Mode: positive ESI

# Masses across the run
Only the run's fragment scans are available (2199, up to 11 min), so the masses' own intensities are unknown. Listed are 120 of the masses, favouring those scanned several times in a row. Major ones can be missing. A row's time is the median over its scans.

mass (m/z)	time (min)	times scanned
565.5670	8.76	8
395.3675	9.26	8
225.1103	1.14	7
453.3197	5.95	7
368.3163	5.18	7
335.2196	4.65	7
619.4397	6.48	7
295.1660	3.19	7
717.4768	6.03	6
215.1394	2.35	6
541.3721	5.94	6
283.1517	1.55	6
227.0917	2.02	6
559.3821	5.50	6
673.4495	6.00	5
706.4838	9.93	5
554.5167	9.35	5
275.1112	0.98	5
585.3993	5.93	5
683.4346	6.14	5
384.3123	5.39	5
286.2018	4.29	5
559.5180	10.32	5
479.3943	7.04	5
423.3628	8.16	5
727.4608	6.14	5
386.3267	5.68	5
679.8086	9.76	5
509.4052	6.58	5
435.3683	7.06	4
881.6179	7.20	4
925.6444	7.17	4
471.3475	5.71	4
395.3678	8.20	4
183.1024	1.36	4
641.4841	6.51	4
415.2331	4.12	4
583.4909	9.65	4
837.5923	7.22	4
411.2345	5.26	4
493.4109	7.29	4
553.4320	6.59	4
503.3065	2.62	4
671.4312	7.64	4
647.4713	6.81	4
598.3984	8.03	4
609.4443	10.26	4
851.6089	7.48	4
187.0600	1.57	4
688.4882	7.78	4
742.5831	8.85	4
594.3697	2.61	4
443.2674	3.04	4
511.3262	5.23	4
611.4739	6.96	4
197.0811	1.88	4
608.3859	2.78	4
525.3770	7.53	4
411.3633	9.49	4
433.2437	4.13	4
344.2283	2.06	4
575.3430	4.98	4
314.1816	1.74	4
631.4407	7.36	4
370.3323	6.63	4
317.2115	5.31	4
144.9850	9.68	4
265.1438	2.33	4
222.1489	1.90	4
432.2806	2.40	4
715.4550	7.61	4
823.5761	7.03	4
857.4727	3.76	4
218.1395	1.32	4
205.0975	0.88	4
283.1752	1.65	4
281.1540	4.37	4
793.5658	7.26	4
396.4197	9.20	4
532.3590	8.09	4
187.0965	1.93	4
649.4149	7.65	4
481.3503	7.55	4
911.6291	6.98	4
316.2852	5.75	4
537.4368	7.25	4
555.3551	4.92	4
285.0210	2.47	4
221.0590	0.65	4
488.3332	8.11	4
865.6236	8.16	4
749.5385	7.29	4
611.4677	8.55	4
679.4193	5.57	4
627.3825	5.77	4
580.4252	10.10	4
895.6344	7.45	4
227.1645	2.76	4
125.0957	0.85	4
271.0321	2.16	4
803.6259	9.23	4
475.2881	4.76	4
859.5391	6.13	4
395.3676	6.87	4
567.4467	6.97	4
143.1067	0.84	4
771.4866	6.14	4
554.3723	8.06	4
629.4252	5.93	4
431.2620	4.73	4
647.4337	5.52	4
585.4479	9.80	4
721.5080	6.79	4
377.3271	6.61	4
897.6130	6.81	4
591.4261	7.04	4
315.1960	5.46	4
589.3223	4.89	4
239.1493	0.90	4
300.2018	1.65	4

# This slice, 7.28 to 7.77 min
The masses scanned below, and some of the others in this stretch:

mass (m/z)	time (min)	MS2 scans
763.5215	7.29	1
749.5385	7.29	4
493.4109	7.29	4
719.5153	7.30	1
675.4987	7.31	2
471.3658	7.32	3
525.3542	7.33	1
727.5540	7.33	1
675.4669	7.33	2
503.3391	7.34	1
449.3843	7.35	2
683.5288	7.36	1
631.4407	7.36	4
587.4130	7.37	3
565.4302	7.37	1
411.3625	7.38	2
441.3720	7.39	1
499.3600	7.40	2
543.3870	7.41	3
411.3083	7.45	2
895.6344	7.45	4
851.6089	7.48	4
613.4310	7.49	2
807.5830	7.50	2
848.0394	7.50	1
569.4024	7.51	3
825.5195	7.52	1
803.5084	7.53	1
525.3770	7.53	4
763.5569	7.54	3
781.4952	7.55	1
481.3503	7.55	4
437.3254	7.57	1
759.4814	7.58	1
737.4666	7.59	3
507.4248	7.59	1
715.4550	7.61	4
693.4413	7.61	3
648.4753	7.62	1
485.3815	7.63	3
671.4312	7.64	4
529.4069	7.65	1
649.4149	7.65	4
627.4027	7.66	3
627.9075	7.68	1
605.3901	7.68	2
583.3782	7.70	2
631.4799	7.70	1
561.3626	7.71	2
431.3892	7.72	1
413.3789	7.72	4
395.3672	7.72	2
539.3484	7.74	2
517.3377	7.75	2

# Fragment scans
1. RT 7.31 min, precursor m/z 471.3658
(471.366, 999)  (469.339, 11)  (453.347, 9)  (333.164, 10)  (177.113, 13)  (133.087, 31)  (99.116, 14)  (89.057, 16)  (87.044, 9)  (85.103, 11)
Ion formula probably C27H51O6+. This scan alone may not settle the call.

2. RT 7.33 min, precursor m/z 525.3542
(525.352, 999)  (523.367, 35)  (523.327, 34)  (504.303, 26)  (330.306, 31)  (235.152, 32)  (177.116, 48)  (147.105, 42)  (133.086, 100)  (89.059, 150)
Low-mass fragments fit 133.086 C6H13O3+, 89.059 C4H9O2+. Commonly read as 133.086 (polyethylene glycol unit), 89.059 (polyethylene glycol unit), though other structures fit.

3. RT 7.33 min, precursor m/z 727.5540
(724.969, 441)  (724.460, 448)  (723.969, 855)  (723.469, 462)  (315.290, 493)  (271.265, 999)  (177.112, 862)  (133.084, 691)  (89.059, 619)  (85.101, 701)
Low-mass fragments fit 89.059 C4H9O2+, 85.101 C6H13+. Commonly read as 89.059 (polyethylene glycol unit), though other structures fit.

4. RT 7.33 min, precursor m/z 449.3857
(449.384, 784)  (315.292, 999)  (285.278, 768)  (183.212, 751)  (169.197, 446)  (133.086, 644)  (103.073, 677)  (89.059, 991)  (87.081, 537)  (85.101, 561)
Low-mass fragments fit 133.086 C6H13O3+, 89.059 C4H9O2+, 87.081 C5H11O+, 85.101 C6H13+. Commonly read as 133.086 (polyethylene glycol unit), 89.059 (polyethylene glycol unit), though other structures fit.

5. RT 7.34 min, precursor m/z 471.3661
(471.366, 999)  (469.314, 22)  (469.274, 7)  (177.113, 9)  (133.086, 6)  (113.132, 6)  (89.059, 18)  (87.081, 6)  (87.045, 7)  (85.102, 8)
Ion formula probably C27H51O6+. This scan alone may not settle the call.

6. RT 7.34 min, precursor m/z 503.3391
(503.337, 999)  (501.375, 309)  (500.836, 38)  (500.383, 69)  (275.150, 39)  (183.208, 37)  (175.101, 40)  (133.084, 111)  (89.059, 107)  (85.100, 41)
Low-mass fragments fit 89.059 C4H9O2+. Commonly read as 89.059 (polyethylene glycol unit), though other structures fit.

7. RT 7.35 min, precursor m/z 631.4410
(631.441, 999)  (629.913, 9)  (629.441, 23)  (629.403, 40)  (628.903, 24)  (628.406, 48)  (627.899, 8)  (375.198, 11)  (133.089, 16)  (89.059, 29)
Ion formula probably C32H64NaO10+.

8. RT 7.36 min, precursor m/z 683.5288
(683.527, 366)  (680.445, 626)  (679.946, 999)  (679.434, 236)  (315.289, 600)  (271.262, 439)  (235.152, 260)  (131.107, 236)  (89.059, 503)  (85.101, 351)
Low-mass fragments fit 131.107 C7H15O2+, 89.059 C4H9O2+, 85.101 C6H13+. Commonly read as 89.059 (polyethylene glycol unit), though other structures fit.

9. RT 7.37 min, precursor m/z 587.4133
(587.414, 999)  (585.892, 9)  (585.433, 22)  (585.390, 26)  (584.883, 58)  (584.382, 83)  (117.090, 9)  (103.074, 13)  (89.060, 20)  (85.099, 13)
Ion formula probably C30H60NaO9+.

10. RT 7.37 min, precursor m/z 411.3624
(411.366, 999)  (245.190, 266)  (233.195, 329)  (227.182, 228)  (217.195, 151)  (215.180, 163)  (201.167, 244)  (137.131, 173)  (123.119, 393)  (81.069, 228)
Unknown.

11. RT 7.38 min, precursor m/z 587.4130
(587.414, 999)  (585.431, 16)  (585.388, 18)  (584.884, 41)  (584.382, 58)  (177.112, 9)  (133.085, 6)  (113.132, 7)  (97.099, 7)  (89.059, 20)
Ion formula probably C30H60NaO9+.

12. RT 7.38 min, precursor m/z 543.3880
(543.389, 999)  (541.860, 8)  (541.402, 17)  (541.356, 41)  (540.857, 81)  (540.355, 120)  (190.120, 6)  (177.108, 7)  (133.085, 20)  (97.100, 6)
The ion is C28H56NaO8+. This ion alone may not settle the call.

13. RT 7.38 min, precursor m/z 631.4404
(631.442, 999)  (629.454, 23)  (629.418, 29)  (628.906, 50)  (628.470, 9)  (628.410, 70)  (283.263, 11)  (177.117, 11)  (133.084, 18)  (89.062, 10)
Ion formula probably C32H64NaO10+. This scan alone may not settle the call.

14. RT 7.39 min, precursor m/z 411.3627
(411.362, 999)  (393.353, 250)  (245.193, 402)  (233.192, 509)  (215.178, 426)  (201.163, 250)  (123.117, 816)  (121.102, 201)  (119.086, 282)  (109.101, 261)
Ion formula probably C29H47O+.
Annotated peaks: 109.101 = C8H13+ | 119.086 = C9H11+ | 121.102 = C9H13+ | 123.117 = C9H15+ | 201.163 = C15H21+ | 215.178 = C16H23+
Structure candidates for C29H46O [M+H]+, most likely first: 0.26 4,4-Dimethylcholesta-8,14,24-trienol, CC(C)=CCCC(C)C1CC=C2C3=C(CCC21C)C1(C)CCC(O)C(C)(C)C1CC3 | 0.05 CCCC(C)=CCCC(C)C1CC=C2C3=C(CCC21C)C1(C)CCC(O)CC1CC3 | 0.05 CC(=CCCC(C)C1CC=C2C3=C(CCC21C)C1(C)CCCC(C)(C)C1CC3)CO | 0.64 something else

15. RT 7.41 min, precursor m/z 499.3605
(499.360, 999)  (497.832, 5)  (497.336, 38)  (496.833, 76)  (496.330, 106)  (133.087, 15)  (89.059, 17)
The ion is C26H52NaO7+. This ion alone may not settle the call.

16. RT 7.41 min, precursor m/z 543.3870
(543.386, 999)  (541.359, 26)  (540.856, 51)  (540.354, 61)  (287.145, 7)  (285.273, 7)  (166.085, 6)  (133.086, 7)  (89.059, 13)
The ion is C28H56NaO8+. This ion alone may not settle the call.

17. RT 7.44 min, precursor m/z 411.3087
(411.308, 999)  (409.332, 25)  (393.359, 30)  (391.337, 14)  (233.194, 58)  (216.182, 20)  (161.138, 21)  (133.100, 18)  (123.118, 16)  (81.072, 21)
No confident match or formula.

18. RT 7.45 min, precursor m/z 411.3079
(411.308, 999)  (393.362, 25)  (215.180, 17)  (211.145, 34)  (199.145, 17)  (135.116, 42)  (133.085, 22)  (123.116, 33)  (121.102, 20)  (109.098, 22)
Low-mass fragments fit 123.116 C9H15+.

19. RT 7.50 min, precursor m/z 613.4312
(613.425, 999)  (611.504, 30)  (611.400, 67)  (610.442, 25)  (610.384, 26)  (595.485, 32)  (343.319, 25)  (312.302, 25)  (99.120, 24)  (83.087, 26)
Ion formula probably C32H62NaO9+. This scan alone may not settle the call.

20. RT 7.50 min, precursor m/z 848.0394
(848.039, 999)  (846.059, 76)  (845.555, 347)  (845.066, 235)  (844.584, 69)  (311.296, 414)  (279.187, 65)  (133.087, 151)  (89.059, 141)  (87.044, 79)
Low-mass fragments fit 89.059 C4H9O2+, 87.044 C4H7O2+. Commonly read as 89.059 (polyethylene glycol unit), though other structures fit.

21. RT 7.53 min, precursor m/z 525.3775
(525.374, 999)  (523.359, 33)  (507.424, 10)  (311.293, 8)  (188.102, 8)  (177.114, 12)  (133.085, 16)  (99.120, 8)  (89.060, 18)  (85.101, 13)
Ion formula probably C28H54NaO7+. This scan alone may not settle the call.

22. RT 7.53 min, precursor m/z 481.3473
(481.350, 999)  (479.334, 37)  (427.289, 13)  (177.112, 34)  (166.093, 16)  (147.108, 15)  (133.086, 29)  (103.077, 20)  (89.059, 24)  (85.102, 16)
Ion formula probably C26H50NaO6+. This ion alone may not settle the call.

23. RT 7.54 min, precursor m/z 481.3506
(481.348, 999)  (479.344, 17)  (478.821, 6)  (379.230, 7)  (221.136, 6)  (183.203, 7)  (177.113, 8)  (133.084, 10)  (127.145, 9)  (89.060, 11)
The ion is C26H50NaO6+. This ion alone may not settle the call.

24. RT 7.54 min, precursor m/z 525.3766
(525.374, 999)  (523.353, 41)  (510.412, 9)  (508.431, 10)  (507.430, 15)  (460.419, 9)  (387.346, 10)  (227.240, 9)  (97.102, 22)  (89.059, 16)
The ion is C28H54NaO7+. This scan alone may not settle the call.

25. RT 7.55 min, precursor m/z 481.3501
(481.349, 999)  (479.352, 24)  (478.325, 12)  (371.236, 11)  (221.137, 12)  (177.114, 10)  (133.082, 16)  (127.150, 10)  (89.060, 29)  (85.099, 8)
The ion is C26H50NaO6+. This ion alone may not settle the call.

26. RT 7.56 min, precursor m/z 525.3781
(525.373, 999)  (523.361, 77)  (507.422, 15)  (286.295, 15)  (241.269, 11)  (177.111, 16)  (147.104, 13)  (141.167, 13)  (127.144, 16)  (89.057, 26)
Ion formula probably C28H54NaO7+. This scan alone may not settle the call.

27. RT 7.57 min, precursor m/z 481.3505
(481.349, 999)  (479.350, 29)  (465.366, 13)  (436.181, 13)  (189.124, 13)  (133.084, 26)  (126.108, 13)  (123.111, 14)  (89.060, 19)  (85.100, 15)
The ion is C26H50NaO6+. This ion alone may not settle the call.

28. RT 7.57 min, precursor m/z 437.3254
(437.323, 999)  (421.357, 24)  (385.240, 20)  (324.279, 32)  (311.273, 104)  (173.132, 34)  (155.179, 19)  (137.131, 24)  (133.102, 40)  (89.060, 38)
Low-mass fragments fit 173.132 C13H17+, 155.179 C11H23+, 89.060 C4H9O2+. Commonly read as 89.060 (polyethylene glycol unit), though other structures fit.

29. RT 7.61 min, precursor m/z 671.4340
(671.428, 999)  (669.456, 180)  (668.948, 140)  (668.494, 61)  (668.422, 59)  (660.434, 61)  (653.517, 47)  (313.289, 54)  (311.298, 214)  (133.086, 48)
Low-mass fragments fit 133.086 C6H13O3+. Commonly read as 133.086 (polyethylene glycol unit), though other structures fit.

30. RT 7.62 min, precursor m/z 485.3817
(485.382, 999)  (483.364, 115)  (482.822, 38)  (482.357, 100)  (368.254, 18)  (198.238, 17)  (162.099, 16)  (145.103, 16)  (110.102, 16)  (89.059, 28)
Ion formula probably C26H54NaO6+. This scan alone may not settle the call.

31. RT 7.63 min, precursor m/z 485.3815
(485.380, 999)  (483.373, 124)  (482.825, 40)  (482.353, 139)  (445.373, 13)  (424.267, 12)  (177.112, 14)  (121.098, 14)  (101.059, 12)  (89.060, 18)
Ion formula probably C26H54NaO6+. This scan alone may not settle the call.

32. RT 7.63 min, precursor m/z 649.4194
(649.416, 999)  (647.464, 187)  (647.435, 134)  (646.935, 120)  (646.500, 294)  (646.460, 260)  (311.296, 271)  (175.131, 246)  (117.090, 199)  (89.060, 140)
Low-mass fragments fit 89.060 C4H9O2+. Commonly read as 89.060 (polyethylene glycol unit), though other structures fit.

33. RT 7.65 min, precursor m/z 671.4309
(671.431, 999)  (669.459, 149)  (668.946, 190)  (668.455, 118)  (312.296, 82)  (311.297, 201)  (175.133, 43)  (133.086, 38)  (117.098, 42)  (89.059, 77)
Low-mass fragments fit 133.086 C6H13O3+, 89.059 C4H9O2+. Commonly read as 133.086 (polyethylene glycol unit), 89.059 (polyethylene glycol unit), though other structures fit.

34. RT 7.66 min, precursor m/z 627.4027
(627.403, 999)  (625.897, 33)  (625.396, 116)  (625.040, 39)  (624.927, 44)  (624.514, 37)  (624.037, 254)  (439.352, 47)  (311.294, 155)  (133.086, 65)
Low-mass fragments fit 133.086 C6H13O3+. Commonly read as 133.086 (polyethylene glycol unit), though other structures fit.

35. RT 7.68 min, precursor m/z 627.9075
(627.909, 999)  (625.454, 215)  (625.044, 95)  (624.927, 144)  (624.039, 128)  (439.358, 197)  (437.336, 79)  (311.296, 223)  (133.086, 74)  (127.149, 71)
Low-mass fragments fit 133.086 C6H13O3+, 127.149 C9H19+. Commonly read as 133.086 (polyethylene glycol unit), though other structures fit.

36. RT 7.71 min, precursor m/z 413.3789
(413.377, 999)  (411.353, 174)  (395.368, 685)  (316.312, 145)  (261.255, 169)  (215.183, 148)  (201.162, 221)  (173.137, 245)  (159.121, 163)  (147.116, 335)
Ion formula probably C29H49O+.

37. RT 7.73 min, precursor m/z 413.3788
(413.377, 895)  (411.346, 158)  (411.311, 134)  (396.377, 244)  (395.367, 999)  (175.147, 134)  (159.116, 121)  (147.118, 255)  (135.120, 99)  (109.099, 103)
Ion formula probably C29H49O+.
Annotated peaks: 159.116 = C12H15+ | 175.147 = C13H19+ | 395.367 = C29H47+ | 413.377 = precursor
Structure candidates for C29H48O [M+H]+, most likely first: 0.08 Conicasterol, C=C1C(O)CCC2(C)C1CCC1=C3CCC(C(C)CCC(C)C(C)C)C3(C)CCC12 | 0.07 24-Methylenelophenol, C=C(CCC(C)C1CCC2C3=CCC4C(C)C(O)CCC4(C)C3CCC21C)C(C)C | 0.04 CC(C)CCCC(C)C1CCC2C3=CC=C4CCC(O)CCC4(C)C(CCC21C)C3 | 0.81 something else

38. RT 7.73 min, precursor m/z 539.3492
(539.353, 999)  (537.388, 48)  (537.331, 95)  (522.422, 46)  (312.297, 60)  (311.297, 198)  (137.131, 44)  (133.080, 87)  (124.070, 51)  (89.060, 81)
Low-mass fragments fit 89.060 C4H9O2+. Commonly read as 89.060 (polyethylene glycol unit), though other structures fit.

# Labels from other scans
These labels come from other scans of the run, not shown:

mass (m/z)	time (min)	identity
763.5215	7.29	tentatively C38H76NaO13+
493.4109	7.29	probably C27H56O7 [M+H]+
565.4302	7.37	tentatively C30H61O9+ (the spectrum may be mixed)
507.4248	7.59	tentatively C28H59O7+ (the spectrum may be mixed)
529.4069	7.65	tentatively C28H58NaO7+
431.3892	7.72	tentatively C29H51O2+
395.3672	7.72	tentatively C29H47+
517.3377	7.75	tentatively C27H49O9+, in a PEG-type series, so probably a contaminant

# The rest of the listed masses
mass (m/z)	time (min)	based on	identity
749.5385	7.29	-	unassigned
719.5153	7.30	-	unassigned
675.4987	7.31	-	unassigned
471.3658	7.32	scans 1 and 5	tentatively C27H51O6+
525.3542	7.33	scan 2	unassigned
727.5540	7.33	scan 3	unassigned
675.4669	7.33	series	likely a PEG-type polymer or detergent, one of a series 44.026 Da apart in neutral mass
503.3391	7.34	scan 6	unassigned
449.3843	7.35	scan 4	unassigned
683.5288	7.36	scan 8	unassigned
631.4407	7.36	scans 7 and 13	tentatively C32H64NaO10+, in a PEG-type series, so probably a contaminant
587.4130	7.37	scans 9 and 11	tentatively C30H60NaO9+, in a PEG-type series, so probably a contaminant
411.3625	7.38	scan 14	tentatively C29H47O+
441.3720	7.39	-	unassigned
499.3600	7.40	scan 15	probably C26H52NaO7+, in a PEG-type series, so probably a contaminant
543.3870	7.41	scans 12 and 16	probably C28H56NaO8+, in a PEG-type series, so probably a contaminant
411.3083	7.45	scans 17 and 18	unassigned
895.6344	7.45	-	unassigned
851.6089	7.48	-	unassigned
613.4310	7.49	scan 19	tentatively C32H62NaO9+
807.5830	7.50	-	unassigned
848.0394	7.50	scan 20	unassigned
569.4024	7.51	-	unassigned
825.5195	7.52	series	likely a PEG-type polymer or detergent, one of a series 44.026 Da apart in neutral mass
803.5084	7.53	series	likely a PEG-type polymer or detergent, one of a series 44.026 Da apart in neutral mass
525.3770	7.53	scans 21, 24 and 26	tentatively C28H54NaO7+
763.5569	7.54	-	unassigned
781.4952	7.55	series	likely a PEG-type polymer or detergent, one of a series 44.026 Da apart in neutral mass
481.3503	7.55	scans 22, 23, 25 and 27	tentatively C26H50NaO6+
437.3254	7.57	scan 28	unassigned
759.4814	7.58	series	likely a PEG-type polymer or detergent, one of a series 44.026 Da apart in neutral mass
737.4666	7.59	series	likely a PEG-type polymer or detergent, one of a series 44.026 Da apart in neutral mass
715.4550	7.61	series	likely a PEG-type polymer or detergent, one of a series 44.026 Da apart in neutral mass
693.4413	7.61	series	likely a PEG-type polymer or detergent, one of a series 44.026 Da apart in neutral mass
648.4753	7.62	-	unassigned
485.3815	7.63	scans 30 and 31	tentatively C26H54NaO6+
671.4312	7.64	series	likely a PEG-type polymer or detergent, one of a series 44.026 Da apart in neutral mass
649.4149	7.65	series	likely a PEG-type polymer or detergent, one of a series 44.026 Da apart in neutral mass
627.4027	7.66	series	likely a PEG-type polymer or detergent, one of a series 44.026 Da apart in neutral mass
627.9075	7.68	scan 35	unassigned
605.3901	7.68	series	likely a PEG-type polymer or detergent, one of a series 44.026 Da apart in neutral mass
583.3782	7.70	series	likely a PEG-type polymer or detergent, one of a series 44.026 Da apart in neutral mass
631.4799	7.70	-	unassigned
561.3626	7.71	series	likely a PEG-type polymer or detergent, one of a series 44.026 Da apart in neutral mass
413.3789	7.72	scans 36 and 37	tentatively C29H49O+
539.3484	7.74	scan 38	unassigned